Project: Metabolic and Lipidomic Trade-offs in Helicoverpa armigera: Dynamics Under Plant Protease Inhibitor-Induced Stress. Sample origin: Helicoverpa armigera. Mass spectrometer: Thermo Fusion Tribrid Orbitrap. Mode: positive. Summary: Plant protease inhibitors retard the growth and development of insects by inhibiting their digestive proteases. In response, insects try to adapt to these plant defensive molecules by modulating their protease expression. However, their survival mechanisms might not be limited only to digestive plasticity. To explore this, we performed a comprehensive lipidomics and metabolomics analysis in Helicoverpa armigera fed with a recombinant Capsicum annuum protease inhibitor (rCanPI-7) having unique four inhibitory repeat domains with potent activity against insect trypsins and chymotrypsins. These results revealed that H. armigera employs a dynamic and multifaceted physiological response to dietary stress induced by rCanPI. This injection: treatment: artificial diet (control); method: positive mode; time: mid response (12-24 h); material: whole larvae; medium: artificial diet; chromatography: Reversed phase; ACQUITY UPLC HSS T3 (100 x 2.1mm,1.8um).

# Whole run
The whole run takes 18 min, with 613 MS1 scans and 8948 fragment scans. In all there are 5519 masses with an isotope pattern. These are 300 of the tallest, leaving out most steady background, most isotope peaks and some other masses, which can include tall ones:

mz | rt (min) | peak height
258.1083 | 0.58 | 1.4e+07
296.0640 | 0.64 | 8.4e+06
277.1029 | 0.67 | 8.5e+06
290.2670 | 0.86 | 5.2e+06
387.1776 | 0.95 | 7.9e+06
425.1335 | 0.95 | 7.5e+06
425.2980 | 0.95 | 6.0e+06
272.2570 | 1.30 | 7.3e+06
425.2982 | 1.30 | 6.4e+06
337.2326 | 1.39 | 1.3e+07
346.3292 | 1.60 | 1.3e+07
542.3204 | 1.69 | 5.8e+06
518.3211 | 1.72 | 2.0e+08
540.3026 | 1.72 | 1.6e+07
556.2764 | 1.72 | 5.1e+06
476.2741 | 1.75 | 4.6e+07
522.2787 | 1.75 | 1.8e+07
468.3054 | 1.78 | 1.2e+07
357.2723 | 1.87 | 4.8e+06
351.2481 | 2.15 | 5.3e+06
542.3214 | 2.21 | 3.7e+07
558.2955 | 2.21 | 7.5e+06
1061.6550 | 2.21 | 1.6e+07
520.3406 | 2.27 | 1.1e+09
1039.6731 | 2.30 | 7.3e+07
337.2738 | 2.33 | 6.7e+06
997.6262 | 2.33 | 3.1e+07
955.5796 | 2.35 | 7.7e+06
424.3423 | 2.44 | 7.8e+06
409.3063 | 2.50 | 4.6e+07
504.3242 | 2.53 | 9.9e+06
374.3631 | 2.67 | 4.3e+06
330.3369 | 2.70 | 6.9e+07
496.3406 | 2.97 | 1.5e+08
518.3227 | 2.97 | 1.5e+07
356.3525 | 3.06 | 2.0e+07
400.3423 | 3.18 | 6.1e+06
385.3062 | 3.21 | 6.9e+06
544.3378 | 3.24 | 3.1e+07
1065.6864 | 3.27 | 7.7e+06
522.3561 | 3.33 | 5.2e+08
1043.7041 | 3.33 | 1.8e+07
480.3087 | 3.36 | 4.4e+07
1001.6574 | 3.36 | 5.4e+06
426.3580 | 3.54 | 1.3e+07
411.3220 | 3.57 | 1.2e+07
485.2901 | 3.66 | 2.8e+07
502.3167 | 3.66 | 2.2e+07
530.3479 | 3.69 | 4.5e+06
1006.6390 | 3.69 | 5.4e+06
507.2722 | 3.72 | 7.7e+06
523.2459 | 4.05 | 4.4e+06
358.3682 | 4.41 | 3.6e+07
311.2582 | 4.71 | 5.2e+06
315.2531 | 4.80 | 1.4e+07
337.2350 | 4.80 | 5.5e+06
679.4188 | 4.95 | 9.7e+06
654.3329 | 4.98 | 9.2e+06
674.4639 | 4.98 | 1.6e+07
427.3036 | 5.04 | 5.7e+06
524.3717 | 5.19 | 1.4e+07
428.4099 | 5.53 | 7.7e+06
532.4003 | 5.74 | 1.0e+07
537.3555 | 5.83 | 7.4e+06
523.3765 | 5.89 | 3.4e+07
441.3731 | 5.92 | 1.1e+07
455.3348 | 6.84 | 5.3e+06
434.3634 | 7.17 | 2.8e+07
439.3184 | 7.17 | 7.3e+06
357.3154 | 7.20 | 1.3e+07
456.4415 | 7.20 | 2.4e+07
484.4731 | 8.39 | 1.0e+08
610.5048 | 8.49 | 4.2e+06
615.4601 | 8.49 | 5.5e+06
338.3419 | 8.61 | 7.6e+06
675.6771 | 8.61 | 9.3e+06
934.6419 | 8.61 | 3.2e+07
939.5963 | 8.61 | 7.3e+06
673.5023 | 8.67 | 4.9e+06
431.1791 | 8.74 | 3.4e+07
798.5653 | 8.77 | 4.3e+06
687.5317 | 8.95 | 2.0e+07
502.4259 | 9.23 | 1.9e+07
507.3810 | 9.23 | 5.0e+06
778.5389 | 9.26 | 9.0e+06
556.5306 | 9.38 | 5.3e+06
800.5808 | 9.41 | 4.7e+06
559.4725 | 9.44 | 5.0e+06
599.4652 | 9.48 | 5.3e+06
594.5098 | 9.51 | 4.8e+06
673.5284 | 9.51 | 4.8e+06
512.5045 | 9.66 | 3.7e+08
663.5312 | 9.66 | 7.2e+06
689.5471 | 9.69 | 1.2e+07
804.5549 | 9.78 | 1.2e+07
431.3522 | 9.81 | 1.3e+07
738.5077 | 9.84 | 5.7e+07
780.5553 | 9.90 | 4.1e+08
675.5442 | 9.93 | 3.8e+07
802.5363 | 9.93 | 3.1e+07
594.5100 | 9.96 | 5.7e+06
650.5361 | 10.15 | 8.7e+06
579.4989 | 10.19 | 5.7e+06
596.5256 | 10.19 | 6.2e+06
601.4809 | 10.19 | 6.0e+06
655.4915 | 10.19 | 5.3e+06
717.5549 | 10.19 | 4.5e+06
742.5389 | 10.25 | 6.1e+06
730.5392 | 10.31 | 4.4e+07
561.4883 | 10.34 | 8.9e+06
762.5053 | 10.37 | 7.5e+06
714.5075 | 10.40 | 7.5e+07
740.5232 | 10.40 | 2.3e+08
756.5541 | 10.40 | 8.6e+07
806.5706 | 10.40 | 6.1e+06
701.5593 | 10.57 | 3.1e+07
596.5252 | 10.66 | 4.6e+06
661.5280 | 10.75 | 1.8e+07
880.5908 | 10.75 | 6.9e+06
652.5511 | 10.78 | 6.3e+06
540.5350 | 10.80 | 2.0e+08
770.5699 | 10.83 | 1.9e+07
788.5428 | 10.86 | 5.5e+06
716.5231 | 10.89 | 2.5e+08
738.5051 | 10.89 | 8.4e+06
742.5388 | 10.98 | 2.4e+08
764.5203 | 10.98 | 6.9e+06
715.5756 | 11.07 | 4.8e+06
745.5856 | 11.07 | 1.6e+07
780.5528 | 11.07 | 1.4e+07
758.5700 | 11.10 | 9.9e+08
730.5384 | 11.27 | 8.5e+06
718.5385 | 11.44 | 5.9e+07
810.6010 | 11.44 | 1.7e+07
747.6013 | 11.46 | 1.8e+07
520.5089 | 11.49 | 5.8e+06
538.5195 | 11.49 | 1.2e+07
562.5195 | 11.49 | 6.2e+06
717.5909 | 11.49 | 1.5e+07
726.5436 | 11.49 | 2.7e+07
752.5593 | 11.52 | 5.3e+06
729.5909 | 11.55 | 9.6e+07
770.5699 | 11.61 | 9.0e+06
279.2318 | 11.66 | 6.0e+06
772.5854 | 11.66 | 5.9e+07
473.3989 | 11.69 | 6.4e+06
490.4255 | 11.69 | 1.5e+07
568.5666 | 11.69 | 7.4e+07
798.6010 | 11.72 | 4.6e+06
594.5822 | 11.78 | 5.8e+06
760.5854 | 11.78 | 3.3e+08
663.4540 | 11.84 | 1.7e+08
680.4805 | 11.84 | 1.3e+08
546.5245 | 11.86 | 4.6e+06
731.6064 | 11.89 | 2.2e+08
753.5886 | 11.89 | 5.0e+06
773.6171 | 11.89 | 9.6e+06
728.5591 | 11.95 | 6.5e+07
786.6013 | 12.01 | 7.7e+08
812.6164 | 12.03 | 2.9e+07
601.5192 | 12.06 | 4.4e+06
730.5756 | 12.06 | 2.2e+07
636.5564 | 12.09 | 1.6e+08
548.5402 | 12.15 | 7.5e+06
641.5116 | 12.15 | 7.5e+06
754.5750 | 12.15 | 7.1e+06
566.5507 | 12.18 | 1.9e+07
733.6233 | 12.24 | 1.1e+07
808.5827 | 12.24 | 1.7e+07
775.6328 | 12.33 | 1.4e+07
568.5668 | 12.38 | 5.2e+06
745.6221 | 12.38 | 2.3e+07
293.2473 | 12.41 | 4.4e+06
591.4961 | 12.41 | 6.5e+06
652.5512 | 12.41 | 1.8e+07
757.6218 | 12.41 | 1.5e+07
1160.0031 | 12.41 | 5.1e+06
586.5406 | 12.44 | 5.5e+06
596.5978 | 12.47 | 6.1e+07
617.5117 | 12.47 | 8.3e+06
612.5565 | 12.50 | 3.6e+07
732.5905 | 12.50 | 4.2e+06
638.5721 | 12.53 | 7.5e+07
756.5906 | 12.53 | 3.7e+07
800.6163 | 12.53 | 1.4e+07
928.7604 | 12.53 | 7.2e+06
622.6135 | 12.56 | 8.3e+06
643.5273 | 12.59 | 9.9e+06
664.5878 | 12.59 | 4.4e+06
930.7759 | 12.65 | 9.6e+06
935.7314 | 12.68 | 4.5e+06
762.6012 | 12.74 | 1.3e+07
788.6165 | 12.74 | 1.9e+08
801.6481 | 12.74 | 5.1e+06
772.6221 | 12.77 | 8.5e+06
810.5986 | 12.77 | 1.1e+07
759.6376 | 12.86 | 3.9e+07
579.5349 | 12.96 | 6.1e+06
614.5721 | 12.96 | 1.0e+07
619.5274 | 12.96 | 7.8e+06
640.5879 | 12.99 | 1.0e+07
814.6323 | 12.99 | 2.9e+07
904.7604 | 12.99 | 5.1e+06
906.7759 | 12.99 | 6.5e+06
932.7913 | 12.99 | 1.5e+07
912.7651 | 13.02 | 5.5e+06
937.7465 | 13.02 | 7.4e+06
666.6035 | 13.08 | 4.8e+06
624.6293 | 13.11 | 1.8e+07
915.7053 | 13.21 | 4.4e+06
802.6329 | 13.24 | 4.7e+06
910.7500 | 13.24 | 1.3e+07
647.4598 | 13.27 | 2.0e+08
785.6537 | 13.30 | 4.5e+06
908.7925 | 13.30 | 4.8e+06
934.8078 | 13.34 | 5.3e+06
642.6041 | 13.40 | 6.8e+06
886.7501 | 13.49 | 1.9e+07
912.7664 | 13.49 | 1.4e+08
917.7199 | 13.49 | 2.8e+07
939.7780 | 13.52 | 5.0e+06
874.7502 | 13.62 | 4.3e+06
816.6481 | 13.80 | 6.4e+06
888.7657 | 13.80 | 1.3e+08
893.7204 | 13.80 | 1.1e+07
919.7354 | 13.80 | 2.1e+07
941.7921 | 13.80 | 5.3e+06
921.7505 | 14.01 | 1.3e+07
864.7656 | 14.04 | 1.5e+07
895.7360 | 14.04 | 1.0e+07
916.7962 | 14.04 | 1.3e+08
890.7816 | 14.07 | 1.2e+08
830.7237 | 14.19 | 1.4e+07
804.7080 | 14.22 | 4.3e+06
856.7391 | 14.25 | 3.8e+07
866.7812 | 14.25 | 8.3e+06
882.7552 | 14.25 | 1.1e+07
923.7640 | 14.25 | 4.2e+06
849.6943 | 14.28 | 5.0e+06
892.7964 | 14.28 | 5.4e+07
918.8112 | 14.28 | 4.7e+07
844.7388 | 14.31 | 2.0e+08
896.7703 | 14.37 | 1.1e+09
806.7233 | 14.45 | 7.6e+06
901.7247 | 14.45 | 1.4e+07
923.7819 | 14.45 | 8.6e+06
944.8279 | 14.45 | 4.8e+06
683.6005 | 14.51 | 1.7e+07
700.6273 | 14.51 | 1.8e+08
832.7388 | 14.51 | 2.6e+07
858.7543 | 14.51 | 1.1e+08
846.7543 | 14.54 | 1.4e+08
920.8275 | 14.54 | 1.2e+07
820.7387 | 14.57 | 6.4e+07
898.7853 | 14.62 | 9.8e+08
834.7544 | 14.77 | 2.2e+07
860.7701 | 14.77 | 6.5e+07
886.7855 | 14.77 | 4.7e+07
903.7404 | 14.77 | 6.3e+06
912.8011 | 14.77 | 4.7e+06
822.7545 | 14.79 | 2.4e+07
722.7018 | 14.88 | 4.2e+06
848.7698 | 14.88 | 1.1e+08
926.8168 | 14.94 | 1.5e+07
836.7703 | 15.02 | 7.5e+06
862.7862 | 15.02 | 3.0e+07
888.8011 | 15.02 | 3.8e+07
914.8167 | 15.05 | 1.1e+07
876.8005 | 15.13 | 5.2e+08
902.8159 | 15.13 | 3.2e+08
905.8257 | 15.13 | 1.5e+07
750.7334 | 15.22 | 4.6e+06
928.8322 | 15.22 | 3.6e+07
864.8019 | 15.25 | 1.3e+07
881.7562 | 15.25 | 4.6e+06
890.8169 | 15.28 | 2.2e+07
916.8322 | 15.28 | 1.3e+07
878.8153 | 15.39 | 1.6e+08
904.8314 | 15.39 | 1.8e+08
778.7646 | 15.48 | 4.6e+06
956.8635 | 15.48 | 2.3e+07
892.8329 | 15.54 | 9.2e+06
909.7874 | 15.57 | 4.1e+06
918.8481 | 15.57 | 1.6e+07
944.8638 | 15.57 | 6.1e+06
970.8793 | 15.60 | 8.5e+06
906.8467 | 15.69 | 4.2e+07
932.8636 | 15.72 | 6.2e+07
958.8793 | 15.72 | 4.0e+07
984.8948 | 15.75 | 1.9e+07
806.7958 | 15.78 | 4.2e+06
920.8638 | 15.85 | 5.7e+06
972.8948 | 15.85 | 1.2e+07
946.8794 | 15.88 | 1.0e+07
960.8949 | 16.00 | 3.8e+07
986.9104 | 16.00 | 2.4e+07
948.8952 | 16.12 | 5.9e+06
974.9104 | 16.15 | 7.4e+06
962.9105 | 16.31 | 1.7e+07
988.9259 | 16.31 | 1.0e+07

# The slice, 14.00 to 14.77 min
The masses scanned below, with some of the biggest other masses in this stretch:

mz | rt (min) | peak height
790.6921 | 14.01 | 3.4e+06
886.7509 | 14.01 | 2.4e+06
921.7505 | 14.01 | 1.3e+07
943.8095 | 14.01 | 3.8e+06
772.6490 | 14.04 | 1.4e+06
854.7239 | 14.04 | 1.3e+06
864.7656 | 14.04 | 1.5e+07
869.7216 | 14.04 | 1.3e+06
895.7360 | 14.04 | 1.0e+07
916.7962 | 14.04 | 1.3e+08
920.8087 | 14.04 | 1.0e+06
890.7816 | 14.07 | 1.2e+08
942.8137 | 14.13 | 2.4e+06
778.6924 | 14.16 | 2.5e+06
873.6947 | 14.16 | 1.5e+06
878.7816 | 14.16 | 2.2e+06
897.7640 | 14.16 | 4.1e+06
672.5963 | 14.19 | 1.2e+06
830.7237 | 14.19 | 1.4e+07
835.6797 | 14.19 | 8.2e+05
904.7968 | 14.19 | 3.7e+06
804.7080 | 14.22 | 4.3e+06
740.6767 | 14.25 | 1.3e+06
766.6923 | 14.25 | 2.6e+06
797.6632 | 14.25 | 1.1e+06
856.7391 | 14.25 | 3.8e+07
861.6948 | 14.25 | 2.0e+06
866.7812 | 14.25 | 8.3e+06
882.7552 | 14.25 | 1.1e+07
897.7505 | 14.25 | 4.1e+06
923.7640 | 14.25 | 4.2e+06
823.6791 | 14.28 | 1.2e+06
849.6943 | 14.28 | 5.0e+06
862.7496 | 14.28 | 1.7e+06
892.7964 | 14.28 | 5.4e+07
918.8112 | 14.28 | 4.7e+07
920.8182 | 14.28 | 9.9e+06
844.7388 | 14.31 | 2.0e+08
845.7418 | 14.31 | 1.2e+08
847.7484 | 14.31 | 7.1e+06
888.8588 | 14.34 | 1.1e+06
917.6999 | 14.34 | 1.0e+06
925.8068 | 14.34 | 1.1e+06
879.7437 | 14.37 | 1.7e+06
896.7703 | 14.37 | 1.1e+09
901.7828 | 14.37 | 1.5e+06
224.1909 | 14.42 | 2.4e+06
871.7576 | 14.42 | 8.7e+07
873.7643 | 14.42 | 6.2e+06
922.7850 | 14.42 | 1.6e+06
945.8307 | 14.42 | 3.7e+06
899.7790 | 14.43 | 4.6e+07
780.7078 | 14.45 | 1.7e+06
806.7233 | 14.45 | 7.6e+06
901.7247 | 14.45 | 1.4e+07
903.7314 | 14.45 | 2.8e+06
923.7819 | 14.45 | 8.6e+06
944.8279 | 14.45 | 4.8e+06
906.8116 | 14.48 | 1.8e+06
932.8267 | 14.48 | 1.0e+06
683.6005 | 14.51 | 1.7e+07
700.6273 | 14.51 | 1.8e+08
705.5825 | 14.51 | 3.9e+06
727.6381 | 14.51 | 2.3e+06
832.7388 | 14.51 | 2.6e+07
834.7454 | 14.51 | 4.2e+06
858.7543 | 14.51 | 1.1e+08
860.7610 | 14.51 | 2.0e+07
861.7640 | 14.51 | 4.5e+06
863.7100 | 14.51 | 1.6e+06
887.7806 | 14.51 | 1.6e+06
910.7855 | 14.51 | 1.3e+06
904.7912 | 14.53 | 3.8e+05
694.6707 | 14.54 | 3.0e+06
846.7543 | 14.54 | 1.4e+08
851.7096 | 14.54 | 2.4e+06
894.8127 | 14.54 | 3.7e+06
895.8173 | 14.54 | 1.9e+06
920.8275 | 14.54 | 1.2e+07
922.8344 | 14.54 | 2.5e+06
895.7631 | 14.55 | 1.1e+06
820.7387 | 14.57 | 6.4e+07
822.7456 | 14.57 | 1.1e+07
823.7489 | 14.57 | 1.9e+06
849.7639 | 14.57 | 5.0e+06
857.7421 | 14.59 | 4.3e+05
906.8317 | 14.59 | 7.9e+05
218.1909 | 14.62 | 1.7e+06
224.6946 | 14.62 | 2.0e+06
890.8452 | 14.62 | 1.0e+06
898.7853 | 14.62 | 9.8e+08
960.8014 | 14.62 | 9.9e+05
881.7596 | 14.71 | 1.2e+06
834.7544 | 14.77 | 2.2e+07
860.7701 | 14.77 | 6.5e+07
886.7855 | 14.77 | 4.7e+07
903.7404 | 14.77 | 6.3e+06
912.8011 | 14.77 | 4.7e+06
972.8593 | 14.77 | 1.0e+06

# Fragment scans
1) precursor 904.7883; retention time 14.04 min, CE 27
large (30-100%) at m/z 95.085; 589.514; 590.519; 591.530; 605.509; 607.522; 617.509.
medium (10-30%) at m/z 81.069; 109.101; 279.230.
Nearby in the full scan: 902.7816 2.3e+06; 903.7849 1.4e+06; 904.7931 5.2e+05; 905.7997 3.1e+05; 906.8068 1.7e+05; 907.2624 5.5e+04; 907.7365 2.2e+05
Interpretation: Best ion formula, uncertain: C56H104NO7+.

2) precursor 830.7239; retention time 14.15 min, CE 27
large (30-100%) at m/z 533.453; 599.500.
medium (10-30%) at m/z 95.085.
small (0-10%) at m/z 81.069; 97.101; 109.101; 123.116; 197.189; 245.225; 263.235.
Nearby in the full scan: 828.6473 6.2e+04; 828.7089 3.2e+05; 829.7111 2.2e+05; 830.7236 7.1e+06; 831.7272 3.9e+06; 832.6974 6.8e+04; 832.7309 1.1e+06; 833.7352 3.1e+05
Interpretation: Lipid: TG 49:4 (C52H92O6, [M+NH4]+).
Assigned peaks:
599.500: C39H67O4+
533.453: C34H61O4+
263.235: C18H31O+
197.189: C13H25O+
123.116: C9H15+
109.101: C8H13+
95.085: C7H11+
81.069: C6H9+

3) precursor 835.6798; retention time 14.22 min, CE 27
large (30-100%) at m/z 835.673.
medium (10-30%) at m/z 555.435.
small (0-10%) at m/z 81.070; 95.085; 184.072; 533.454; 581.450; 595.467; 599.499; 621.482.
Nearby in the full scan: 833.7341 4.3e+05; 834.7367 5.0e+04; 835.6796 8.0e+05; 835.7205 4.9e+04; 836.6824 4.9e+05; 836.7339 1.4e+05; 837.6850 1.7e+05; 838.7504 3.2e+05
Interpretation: Comes out with scan 2, and the two masses fit one molecule, C52H92O6, as [M+NH4]+ there and [M+Na]+ here. That would make the ion C52H92NaO6+.
Assigned peaks:
835.673: C52H92NaO6+ precursor
621.482: C39H66NaO4+
581.450: C36H62NaO4+
555.435: C34H60NaO4+
533.454: C34H61O4+
95.085: C7H11+
81.070: C6H9+

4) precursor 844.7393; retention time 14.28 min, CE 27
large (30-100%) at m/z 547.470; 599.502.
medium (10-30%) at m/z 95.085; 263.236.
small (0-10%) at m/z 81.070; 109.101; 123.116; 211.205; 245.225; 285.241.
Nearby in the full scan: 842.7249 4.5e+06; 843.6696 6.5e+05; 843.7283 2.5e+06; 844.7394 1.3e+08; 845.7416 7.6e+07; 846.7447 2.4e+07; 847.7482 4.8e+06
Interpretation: Lipid: TG 50:4 (C53H94O6, [M+NH4]+).
Assigned peaks:
599.502: C39H67O4+
547.470: C35H63O4+
263.236: C18H31O+
245.225: C18H29+
211.205: C14H27O+
123.116: C9H15+
109.101: C8H13+
95.085: C7H11+
81.070: C6H9+

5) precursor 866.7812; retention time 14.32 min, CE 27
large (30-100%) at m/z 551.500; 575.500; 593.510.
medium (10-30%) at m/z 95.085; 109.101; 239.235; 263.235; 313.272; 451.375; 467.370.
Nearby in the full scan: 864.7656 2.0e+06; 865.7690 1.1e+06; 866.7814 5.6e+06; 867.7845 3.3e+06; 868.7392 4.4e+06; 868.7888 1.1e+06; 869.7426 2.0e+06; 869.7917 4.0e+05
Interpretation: Ion formula C53H104NO7+; adduct and structure open. Confidence 0.96.
Assigned peaks:
593.510: C37H69O5+
551.500: C35H67O4+
467.370: C28H51O5+
451.375: C28H51O4+
313.272: C19H37O3+
263.235: C18H31O+
239.235: C16H31O+
109.101: C8H13+
95.085: C7H11+

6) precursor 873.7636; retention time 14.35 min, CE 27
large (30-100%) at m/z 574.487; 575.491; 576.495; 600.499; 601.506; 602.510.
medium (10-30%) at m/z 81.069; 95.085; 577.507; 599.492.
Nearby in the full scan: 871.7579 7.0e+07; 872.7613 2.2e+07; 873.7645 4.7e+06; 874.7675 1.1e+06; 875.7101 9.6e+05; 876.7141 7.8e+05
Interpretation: Ion formula C54H101N2O6+; adduct and structure open. Another ion of the same compound would help confirm this. Confidence 0.96.
Assigned peaks:
602.510: C38H68NO4+
576.495: C36H66NO4+
95.085: C7H11+
81.069: C6H9+

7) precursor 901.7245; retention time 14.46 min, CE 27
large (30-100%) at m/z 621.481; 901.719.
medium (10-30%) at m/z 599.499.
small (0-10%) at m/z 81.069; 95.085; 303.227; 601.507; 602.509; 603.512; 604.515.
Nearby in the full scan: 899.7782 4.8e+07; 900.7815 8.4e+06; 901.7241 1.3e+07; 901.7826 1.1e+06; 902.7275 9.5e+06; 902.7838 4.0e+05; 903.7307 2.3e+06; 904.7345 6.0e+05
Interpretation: Best ion formula, uncertain: C57H98NaO6+.
Assigned peaks:
901.719: C57H98NaO6+ precursor
621.481: C39H66NaO4+
603.512: C42H67O2+
303.227: C18H32NaO2+
95.085: C7H11+
81.069: C6H9+

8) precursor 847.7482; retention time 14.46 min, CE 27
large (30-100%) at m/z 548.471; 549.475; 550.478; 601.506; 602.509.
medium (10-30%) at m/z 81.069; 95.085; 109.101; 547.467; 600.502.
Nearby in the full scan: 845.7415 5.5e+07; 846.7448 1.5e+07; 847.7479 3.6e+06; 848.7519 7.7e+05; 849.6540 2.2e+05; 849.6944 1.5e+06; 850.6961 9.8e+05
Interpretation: Ion formula C52H99N2O6+; adduct and structure open. Another ion of the same compound would help confirm this. Confidence 0.97.
Assigned peaks:
602.509: C38H68NO4+
550.478: C34H64NO4+
547.467: C30H63N2O6+
109.101: C8H13+
95.085: C7H11+
81.069: C6H9+

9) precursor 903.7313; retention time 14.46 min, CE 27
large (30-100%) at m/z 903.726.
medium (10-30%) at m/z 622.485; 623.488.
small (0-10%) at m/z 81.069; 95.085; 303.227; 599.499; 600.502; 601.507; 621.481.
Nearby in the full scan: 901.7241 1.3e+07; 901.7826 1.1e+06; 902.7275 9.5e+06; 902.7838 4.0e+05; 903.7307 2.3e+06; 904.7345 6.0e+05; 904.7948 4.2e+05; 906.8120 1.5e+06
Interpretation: Ion formula C57H98NaO6+; adduct and structure open. What was isolated is the M+2 isotope of that ion.

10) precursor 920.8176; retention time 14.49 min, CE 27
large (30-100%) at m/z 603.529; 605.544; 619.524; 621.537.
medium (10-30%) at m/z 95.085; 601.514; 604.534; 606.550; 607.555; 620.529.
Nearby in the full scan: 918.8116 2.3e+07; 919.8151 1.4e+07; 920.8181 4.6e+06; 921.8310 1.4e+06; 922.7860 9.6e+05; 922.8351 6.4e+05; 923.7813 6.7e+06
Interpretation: Best ion formula, uncertain: C57H108NO7+. What was isolated is the M+2 isotope of that ion.

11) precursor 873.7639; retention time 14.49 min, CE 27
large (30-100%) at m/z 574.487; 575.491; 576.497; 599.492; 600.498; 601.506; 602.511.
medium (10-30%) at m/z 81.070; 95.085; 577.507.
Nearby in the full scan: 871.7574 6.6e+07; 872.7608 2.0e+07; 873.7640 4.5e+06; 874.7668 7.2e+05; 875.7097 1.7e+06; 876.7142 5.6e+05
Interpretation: Ion formula C54H101N2O6+; adduct and structure open. Another ion of the same compound would help confirm this. Confidence 0.97.
Assigned peaks:
602.511: C38H68NO4+
576.497: C36H66NO4+
95.085: C7H11+
81.070: C6H9+

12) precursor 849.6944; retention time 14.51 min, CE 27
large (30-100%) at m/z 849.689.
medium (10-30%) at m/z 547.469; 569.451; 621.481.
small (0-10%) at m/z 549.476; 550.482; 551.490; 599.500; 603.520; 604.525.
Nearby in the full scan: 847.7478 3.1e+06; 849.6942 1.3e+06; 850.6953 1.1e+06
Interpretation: This mass peaks at the same time as that of scan 4, and the two masses fit one molecule, C53H94O6, as [M+NH4]+ there and [M+Na]+ here. So this ion is probably C53H94NaO6+.
Assigned peaks:
849.689: C53H94NaO6+ precursor
621.481: C39H66NaO4+
599.500: C39H67O4+
569.451: C35H62NaO4+

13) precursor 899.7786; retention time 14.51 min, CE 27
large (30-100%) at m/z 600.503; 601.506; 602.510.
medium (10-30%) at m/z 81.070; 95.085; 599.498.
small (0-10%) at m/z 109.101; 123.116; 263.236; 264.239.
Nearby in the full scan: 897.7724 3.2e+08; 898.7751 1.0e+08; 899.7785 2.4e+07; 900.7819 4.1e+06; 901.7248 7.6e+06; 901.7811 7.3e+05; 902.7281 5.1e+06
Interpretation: Best ion formula, uncertain: C56H103N2O6+. Another ion of the same compound would help confirm this. Confidence 0.56.
Assigned peaks:
602.510: C38H68NO4+
263.236: C18H31O+
123.116: C9H15+
109.101: C8H13+
95.085: C7H11+
81.070: C6H9+

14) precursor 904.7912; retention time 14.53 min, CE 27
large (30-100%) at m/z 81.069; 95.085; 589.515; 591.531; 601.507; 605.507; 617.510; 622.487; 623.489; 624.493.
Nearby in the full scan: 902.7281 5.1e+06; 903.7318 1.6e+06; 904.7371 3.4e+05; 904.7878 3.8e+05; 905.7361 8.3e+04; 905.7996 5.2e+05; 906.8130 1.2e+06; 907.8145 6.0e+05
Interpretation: Fragments with one fitting formula: 95.085 C7H11+, 81.069 C6H9+. No confident formula. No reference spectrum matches.

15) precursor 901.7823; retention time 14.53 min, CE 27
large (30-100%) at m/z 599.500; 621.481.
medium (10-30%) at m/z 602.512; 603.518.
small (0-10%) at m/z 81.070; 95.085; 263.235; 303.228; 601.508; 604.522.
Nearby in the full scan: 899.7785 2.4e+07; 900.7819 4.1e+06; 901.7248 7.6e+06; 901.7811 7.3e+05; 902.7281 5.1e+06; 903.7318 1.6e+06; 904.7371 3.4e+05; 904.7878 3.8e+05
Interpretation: Best ion formula, uncertain: C57H105O7+. Another ion of the same compound would help confirm this. The spectrum may be mixed.

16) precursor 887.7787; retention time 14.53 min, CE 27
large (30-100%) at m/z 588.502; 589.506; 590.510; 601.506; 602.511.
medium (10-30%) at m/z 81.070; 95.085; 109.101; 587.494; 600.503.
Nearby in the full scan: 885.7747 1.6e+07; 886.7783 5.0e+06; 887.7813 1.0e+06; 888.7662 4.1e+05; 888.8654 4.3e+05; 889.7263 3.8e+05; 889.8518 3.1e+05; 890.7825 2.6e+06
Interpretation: Ion formula C55H103N2O6+; adduct and structure open. Another ion of the same compound would help confirm this. Confidence 0.96.
Assigned peaks:
602.511: C38H68NO4+
590.510: C37H68NO4+
109.101: C8H13+
95.085: C7H11+
81.070: C6H9+

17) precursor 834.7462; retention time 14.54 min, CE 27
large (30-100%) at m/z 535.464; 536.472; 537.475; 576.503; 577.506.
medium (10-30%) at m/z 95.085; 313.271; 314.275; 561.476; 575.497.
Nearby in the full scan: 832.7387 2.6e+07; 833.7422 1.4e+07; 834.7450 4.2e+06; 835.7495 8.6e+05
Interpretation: Ion formula C52H98NO6+; adduct and structure open. What was isolated is the M+2 isotope of that ion.

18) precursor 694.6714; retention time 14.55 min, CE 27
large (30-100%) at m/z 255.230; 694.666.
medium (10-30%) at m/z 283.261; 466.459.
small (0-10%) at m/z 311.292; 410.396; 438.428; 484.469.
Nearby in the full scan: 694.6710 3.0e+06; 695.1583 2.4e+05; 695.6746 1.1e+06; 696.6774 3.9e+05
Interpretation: Best ion formula, uncertain: C44H88NO4+. Confidence 0.68.
Assigned peaks:
694.666: C44H88NO4+ precursor
466.459: C30H60NO2+
438.428: C28H56NO2+
410.396: C26H52NO2+
311.292: C20H39O2+
283.261: C18H35O2+
255.230: C16H31O2+

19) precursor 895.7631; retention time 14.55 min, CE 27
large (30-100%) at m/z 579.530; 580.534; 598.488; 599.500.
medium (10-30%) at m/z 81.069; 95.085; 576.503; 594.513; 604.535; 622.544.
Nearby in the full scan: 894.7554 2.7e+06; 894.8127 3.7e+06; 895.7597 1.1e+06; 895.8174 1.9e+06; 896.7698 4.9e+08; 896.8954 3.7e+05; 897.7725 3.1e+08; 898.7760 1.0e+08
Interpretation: Fragments with one fitting formula: 95.085 C7H11+, 81.069 C6H9+. No confident formula. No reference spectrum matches. The spectrum may be mixed.

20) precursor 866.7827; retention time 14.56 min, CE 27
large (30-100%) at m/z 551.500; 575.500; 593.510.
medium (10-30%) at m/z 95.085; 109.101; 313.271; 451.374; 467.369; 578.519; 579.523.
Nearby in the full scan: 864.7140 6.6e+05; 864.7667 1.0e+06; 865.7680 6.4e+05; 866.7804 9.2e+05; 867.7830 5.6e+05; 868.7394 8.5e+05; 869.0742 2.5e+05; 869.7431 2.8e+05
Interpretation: Best ion formula, uncertain: C53H104NO7+.
Assigned peaks:
593.510: C37H69O5+
551.500: C35H67O4+
467.369: C28H51O5+
451.374: C28H51O4+
109.101: C8H13+
95.085: C7H11+

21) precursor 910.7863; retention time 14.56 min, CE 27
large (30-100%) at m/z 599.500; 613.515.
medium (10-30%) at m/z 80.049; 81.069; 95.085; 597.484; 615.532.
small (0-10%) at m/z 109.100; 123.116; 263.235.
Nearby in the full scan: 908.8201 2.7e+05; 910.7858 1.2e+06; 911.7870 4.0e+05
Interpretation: Level 3: TG 55:6 | C58H100O6 | [M+NH4]+.
Assigned peaks:
615.532: C40H71O4+
613.515: C40H69O4+
599.500: C39H67O4+
597.484: C39H65O4+
263.235: C18H31O+
123.116: C9H15+
109.100: C8H13+
95.085: C7H11+
81.069: C6H9+
80.049: C5H6N+

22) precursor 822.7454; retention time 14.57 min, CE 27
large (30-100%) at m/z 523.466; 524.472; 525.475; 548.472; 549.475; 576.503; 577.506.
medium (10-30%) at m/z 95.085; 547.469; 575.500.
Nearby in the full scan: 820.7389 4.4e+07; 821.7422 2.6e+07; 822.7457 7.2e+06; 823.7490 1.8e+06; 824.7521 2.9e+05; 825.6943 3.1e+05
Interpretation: Ion formula C51H98NO6+; adduct and structure open. What was isolated is the M+2 isotope of that ion.

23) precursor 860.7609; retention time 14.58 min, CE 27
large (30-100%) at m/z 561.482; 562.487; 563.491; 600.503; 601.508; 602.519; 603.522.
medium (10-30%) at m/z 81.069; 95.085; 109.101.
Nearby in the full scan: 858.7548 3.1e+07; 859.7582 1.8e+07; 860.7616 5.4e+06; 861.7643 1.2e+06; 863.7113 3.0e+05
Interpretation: Ion formula C54H100NO6+; adduct and structure open. What was isolated is the M+2 isotope of that ion.

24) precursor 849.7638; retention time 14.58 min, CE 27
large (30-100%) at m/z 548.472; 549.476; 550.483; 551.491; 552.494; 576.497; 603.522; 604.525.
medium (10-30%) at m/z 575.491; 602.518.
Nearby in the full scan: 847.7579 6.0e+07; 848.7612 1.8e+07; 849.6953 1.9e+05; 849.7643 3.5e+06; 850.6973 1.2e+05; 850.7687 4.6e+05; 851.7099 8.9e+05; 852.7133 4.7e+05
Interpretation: Ion formula C52H101N2O6+; adduct and structure open. Another ion of the same compound would help confirm this.

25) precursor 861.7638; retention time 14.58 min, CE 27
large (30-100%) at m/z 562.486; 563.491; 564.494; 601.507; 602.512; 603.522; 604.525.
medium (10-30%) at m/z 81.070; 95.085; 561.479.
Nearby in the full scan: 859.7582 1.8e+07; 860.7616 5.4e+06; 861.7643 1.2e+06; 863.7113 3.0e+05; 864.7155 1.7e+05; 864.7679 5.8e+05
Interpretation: Best ion formula, uncertain: C53H101N2O6+. Another ion of the same compound would help confirm this. Confidence 0.65.
Assigned peaks:
604.525: C38H70NO4+
602.512: C38H68NO4+
564.494: C35H66NO4+
561.479: C31H65N2O6+
95.085: C7H11+
81.070: C6H9+

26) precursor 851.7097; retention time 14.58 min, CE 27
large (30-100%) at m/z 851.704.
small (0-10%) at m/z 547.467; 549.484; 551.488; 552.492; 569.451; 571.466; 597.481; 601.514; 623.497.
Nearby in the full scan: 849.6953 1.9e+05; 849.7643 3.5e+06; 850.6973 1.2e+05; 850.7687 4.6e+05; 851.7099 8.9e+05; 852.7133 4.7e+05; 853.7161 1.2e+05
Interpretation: Ion C53H96NaO6+, likely [M+Na]+ of C53H96O6; structure open. Confidence 0.96. Class: Glycerolipids.
Assigned peaks:
851.704: C53H96NaO6+ precursor
623.497: C39H68NaO4+
597.481: C37H66NaO4+
571.466: C35H64NaO4+
569.451: C35H62NaO4+

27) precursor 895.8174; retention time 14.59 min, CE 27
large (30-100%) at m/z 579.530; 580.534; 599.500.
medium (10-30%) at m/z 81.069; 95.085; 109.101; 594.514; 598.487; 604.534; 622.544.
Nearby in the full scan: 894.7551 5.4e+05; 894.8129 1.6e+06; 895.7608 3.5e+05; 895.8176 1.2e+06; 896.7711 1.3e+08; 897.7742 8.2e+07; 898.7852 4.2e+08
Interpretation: Ion formula C55H108NO7+; adduct and structure open. What was isolated is the M+1 isotope of that ion.

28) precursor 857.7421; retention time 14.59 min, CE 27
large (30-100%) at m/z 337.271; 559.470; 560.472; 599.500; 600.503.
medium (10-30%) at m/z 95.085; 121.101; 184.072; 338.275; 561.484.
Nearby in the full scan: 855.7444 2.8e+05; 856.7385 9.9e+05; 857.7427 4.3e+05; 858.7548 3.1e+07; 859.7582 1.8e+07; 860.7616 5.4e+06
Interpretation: Ion formula C54H98NO6+; adduct and structure open. What was isolated is the M+1 isotope of that ion. Confidence 0.97.

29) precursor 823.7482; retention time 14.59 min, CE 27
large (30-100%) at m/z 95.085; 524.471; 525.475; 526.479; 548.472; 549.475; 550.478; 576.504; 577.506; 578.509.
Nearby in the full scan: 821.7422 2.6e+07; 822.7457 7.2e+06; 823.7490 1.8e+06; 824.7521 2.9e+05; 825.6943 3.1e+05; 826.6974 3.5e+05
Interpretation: Best ion formula, uncertain: C50H99N2O6+. Confidence 0.58.
Assigned peaks:
578.509: C36H68NO4+
550.478: C34H64NO4+
526.479: C32H64NO4+
95.085: C7H11+

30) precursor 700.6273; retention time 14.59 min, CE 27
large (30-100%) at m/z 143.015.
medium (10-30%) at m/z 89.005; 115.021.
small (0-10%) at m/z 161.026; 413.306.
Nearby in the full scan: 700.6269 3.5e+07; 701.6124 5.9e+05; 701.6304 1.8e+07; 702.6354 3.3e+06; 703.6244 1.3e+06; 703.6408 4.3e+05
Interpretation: Best ion formula, uncertain: C42H86NO4S+. Another ion of the same compound would help confirm this. Confidence 0.73.
Assigned peaks:
161.026: C6H9O3S+
143.015: C6H7O2S+
115.021: C5H7OS+
89.005: C3H5OS+

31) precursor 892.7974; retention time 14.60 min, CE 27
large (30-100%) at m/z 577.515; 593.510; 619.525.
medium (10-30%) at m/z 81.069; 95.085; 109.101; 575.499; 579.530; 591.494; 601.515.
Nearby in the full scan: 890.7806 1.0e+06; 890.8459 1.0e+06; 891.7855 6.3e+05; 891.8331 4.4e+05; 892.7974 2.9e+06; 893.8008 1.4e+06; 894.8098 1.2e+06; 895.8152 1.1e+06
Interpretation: Ion C55H106NO7+, likely [M+NH4]+ of C55H102O7; structure open. Confidence 0.97.
Assigned peaks:
619.525: C39H71O5+
593.510: C37H69O5+
591.494: C37H67O5+
579.530: C37H71O4+
577.515: C37H69O4+
575.499: C37H67O4+
109.101: C8H13+
95.085: C7H11+
81.069: C6H9+

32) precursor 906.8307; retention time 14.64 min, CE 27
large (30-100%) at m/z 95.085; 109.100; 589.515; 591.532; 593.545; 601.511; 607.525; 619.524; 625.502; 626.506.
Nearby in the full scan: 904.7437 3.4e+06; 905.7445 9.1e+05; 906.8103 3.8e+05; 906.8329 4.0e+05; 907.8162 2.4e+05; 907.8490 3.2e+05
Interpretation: Fragments with one fitting formula: 109.100 C8H13+, 95.085 C7H11+. No confident formula. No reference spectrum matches.

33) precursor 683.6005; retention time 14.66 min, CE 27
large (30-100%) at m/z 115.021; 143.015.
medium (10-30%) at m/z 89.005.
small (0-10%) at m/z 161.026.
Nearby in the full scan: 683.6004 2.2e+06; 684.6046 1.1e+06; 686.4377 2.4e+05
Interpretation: Appears at about the same time as scan 30, and the two masses fit one molecule, C42H82O4S, as [M+NH4]+ there and [M+H]+ here. That would make the ion C42H83O4S+.
Structure candidates for C42H82O4S [M+H]+, most likely first:
octadecyl 3-(3-octadecoxy-3-oxopropyl)sulfanylpropanoate, CCCCCCCCCCCCCCCCCCOC(=O)CCSCCC(=O)OCCCCCCCCCCCCCCCCCC 0.45
CC(C)CCCCCCCCCCCCCCCOC(=O)CCSCCC(=O)OCCCCCCCCCCCCCCCC(C)C 0.04
something else 0.51
Assigned peaks:
161.026: C6H9O3S+
143.015: C6H7O2S+
115.021: C5H7OS+
89.005: C3H5OS+

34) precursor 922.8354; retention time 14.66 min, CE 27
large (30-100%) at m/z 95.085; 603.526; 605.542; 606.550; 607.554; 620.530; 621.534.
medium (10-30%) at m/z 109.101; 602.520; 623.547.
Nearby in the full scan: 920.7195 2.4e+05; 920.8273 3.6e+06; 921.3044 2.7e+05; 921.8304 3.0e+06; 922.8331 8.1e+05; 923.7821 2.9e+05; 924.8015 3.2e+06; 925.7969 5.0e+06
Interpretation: Ion formula C57H110NO7+; adduct and structure open. What was isolated is the M+2 isotope of that ion.

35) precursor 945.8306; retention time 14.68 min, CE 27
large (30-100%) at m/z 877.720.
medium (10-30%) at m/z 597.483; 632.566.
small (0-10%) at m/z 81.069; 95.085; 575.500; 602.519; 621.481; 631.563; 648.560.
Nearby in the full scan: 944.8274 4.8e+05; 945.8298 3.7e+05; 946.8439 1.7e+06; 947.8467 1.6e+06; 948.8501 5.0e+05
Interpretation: Ion formula C59H110NO7+; adduct and structure open. What was isolated is the M+1 isotope of that ion.

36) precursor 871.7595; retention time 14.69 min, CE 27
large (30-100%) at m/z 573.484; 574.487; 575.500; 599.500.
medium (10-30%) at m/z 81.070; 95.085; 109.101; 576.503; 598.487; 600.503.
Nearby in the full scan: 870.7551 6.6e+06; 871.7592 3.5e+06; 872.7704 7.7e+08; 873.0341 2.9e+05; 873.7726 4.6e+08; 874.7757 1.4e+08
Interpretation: Best ion formula, uncertain: C55H100NO6+.

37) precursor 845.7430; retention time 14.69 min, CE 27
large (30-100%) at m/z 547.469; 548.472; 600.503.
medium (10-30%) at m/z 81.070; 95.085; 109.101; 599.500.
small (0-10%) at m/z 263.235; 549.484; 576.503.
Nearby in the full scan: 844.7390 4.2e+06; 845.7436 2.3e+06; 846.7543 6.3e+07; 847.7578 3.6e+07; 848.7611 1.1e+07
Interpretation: Ion formula C53H98NO6+; adduct and structure open. What was isolated is the M+1 isotope of that ion.

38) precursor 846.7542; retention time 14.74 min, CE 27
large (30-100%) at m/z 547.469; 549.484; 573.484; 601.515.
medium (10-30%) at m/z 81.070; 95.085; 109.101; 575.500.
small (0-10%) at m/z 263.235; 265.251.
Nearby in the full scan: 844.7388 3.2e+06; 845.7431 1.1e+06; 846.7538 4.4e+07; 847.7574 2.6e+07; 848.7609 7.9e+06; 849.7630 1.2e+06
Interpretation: Elutes with scan 26, and together they fit one molecule, C53H96O6, as [M+Na]+ there and [M+NH4]+ here. Lipid: TG 50:3 (C53H96O6, [M+NH4]+).
Assigned peaks:
601.515: C39H69O4+
575.500: C37H67O4+
573.484: C37H65O4+
549.484: C35H65O4+
547.469: C35H63O4+
265.251: C18H33O+
263.235: C18H31O+
109.101: C8H13+
95.085: C7H11+
81.070: C6H9+

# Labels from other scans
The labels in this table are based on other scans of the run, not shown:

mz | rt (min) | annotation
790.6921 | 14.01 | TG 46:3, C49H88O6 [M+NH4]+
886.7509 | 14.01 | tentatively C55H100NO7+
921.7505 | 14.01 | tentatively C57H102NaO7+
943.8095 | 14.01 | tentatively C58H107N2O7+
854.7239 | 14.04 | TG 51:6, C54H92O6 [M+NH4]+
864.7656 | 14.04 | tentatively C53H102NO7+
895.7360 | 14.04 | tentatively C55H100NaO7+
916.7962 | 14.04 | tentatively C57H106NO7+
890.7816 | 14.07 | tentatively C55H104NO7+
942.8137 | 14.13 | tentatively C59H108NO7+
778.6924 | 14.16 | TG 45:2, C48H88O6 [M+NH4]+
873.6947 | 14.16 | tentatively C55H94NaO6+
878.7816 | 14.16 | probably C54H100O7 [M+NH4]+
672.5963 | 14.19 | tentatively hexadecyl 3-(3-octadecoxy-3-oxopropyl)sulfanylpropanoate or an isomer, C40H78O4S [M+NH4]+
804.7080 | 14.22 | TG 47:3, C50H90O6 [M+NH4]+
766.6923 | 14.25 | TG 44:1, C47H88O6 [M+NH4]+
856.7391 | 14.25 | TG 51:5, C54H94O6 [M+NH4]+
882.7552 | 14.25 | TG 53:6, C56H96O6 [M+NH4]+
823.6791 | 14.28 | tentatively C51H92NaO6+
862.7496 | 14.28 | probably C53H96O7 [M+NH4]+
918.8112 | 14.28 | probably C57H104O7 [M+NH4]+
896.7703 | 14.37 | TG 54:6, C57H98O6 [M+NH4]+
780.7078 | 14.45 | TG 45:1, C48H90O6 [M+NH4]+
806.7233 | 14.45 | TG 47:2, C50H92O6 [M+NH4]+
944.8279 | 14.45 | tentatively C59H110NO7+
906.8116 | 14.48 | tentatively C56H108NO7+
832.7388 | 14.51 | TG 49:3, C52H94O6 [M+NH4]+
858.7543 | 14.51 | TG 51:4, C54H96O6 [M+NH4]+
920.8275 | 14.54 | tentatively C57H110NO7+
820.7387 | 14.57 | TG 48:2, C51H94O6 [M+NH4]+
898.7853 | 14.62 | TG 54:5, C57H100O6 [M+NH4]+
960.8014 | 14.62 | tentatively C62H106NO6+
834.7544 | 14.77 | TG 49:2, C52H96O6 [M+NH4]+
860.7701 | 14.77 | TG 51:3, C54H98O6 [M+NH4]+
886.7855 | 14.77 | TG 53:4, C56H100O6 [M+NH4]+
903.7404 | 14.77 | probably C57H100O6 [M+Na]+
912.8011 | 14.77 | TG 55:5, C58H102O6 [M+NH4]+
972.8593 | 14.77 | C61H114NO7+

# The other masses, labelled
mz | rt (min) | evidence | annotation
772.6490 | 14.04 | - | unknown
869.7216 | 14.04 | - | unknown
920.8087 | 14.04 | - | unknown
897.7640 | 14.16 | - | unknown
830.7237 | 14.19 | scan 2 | TG 49:4, C52H92O6 [M+NH4]+
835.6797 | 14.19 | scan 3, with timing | probably [M+Na]+ of the molecule that gives 830.7237 (TG 49:4)
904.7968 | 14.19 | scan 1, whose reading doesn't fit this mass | unknown
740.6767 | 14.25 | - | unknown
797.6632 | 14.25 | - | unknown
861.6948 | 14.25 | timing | probably [M+Na]+ of the molecule that gives 856.7391 (TG 51:5)
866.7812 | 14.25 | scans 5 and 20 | C53H104NO7+
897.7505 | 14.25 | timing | probably [M+Na]+ of the molecule that gives 892.7964 (C55H102O7)
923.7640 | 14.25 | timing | probably [M+Na]+ of the molecule that gives 918.8112 (C57H104O7)
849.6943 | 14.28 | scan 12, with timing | probably [M+Na]+ of the molecule that gives 844.7388 (TG 50:4)
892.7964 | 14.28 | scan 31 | probably C55H102O7 [M+NH4]+
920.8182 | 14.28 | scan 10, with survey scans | probably an isotope peak of 918.8112
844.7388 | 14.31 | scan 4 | TG 50:4, C53H94O6 [M+NH4]+
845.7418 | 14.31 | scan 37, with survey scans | probably an isotope peak of 844.7388
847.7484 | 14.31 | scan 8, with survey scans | probably an isotope peak of 844.7388, and not the ion that its scan alone suggests
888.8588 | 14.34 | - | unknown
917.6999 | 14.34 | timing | probably [M+K]+ of the molecule that gives 896.7703 (TG 54:6)
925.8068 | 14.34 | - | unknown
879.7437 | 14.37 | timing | probably [M+H]+ of the molecule that gives 896.7703 (TG 54:6)
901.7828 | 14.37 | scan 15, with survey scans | probably an isotope peak of 900.7820, and not the ion that its scan alone suggests
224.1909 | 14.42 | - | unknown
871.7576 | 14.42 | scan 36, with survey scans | probably an isotope peak of 870.7543
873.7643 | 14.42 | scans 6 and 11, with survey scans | probably an isotope peak of 870.7543, and not the ion that its scan alone suggests
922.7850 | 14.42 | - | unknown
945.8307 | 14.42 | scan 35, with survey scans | probably an isotope peak of 944.8279
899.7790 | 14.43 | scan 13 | tentatively C56H103N2O6+
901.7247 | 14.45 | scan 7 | tentatively C57H98NaO6+
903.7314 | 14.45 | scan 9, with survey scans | probably an isotope peak of 901.7247
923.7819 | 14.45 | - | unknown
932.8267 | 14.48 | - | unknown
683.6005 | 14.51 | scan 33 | probably C42H82O4S [M+H]+
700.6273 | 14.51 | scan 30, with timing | probably [M+NH4]+ of the molecule that gives 683.6005 (C42H82O4S)
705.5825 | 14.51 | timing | probably [M+Na]+ of the molecule that gives 683.6005 (C42H82O4S)
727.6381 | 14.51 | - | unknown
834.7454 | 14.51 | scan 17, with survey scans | probably an isotope peak of 832.7388
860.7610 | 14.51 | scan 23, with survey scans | probably an isotope peak of 858.7543
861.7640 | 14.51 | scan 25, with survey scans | probably an isotope peak of 858.7543, and not the ion that its scan alone suggests
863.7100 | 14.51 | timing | probably [M+Na]+ of the molecule that gives 858.7543 (TG 51:4)
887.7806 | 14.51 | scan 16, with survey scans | probably an isotope peak of 884.7703, and not the ion that its scan alone suggests
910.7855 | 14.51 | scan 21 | TG 55:6, C58H100O6 [M+NH4]+
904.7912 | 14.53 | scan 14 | unknown
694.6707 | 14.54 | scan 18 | tentatively C44H88NO4+
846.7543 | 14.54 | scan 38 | TG 50:3, C53H96O6 [M+NH4]+
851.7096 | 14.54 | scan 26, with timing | probably [M+Na]+ of the molecule that gives 846.7543 (TG 50:3)
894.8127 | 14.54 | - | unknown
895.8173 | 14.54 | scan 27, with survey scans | probably an isotope peak of 894.8127
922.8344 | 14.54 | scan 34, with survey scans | probably an isotope peak of 920.8275
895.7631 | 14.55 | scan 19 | unknown
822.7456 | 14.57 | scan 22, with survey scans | probably an isotope peak of 820.7387
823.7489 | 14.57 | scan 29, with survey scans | probably an isotope peak of 820.7387, and not the ion that its scan alone suggests
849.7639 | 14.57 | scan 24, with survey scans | probably an isotope peak of 846.7543, and not the ion that its scan alone suggests
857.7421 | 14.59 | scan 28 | perhaps an isotope peak of C54H98NO6+
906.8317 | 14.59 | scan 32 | unknown
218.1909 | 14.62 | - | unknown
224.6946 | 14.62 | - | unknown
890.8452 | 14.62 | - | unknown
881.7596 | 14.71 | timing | probably [M+H]+ of the molecule that gives 903.7404 (C57H100O6)

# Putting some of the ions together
- At 14.19 min, 2 masses probably come from one molecule, TG 49:4 (C52H92O6): 830.7237 [M+NH4]+ and 835.6797 [M+Na]+.
- At 14.25 min, 2 masses probably come from one molecule, TG 51:5 (C54H94O6): 856.7391 [M+NH4]+ and 861.6948 [M+Na]+.
- At 14.28 min, 2 masses probably come from one molecule, C55H102O7: 892.7964 [M+NH4]+ and 897.7505 [M+Na]+.
- At 14.28 min, 2 masses probably come from one molecule, C57H104O7: 918.8112 [M+NH4]+ and 923.7640 [M+Na]+.
- At 14.31 min, 2 masses probably come from one molecule, TG 50:4 (C53H94O6): 844.7388 [M+NH4]+ and 849.6943 [M+Na]+.
- At 14.37 min, 3 masses probably come from one molecule, TG 54:6 (C57H98O6): 896.7703 [M+NH4]+, 879.7437 [M+H]+ and 917.6999 [M+K]+.
- At 14.51 min, 2 masses probably come from one molecule, TG 51:4 (C54H96O6): 858.7543 [M+NH4]+ and 863.7100 [M+Na]+.
- At 14.51 min, 3 masses probably come from one molecule, C42H82O4S: 683.6005 [M+H]+, 705.5825 [M+Na]+ and 700.6273 [M+NH4]+.
- At 14.54 min, 2 masses probably come from one molecule, TG 50:3 (C53H96O6): 846.7543 [M+NH4]+ and 851.7096 [M+Na]+.
- At 14.77 min, 2 masses probably come from one molecule, C57H100O6: 903.7404 [M+Na]+ and 881.7596 [M+H]+.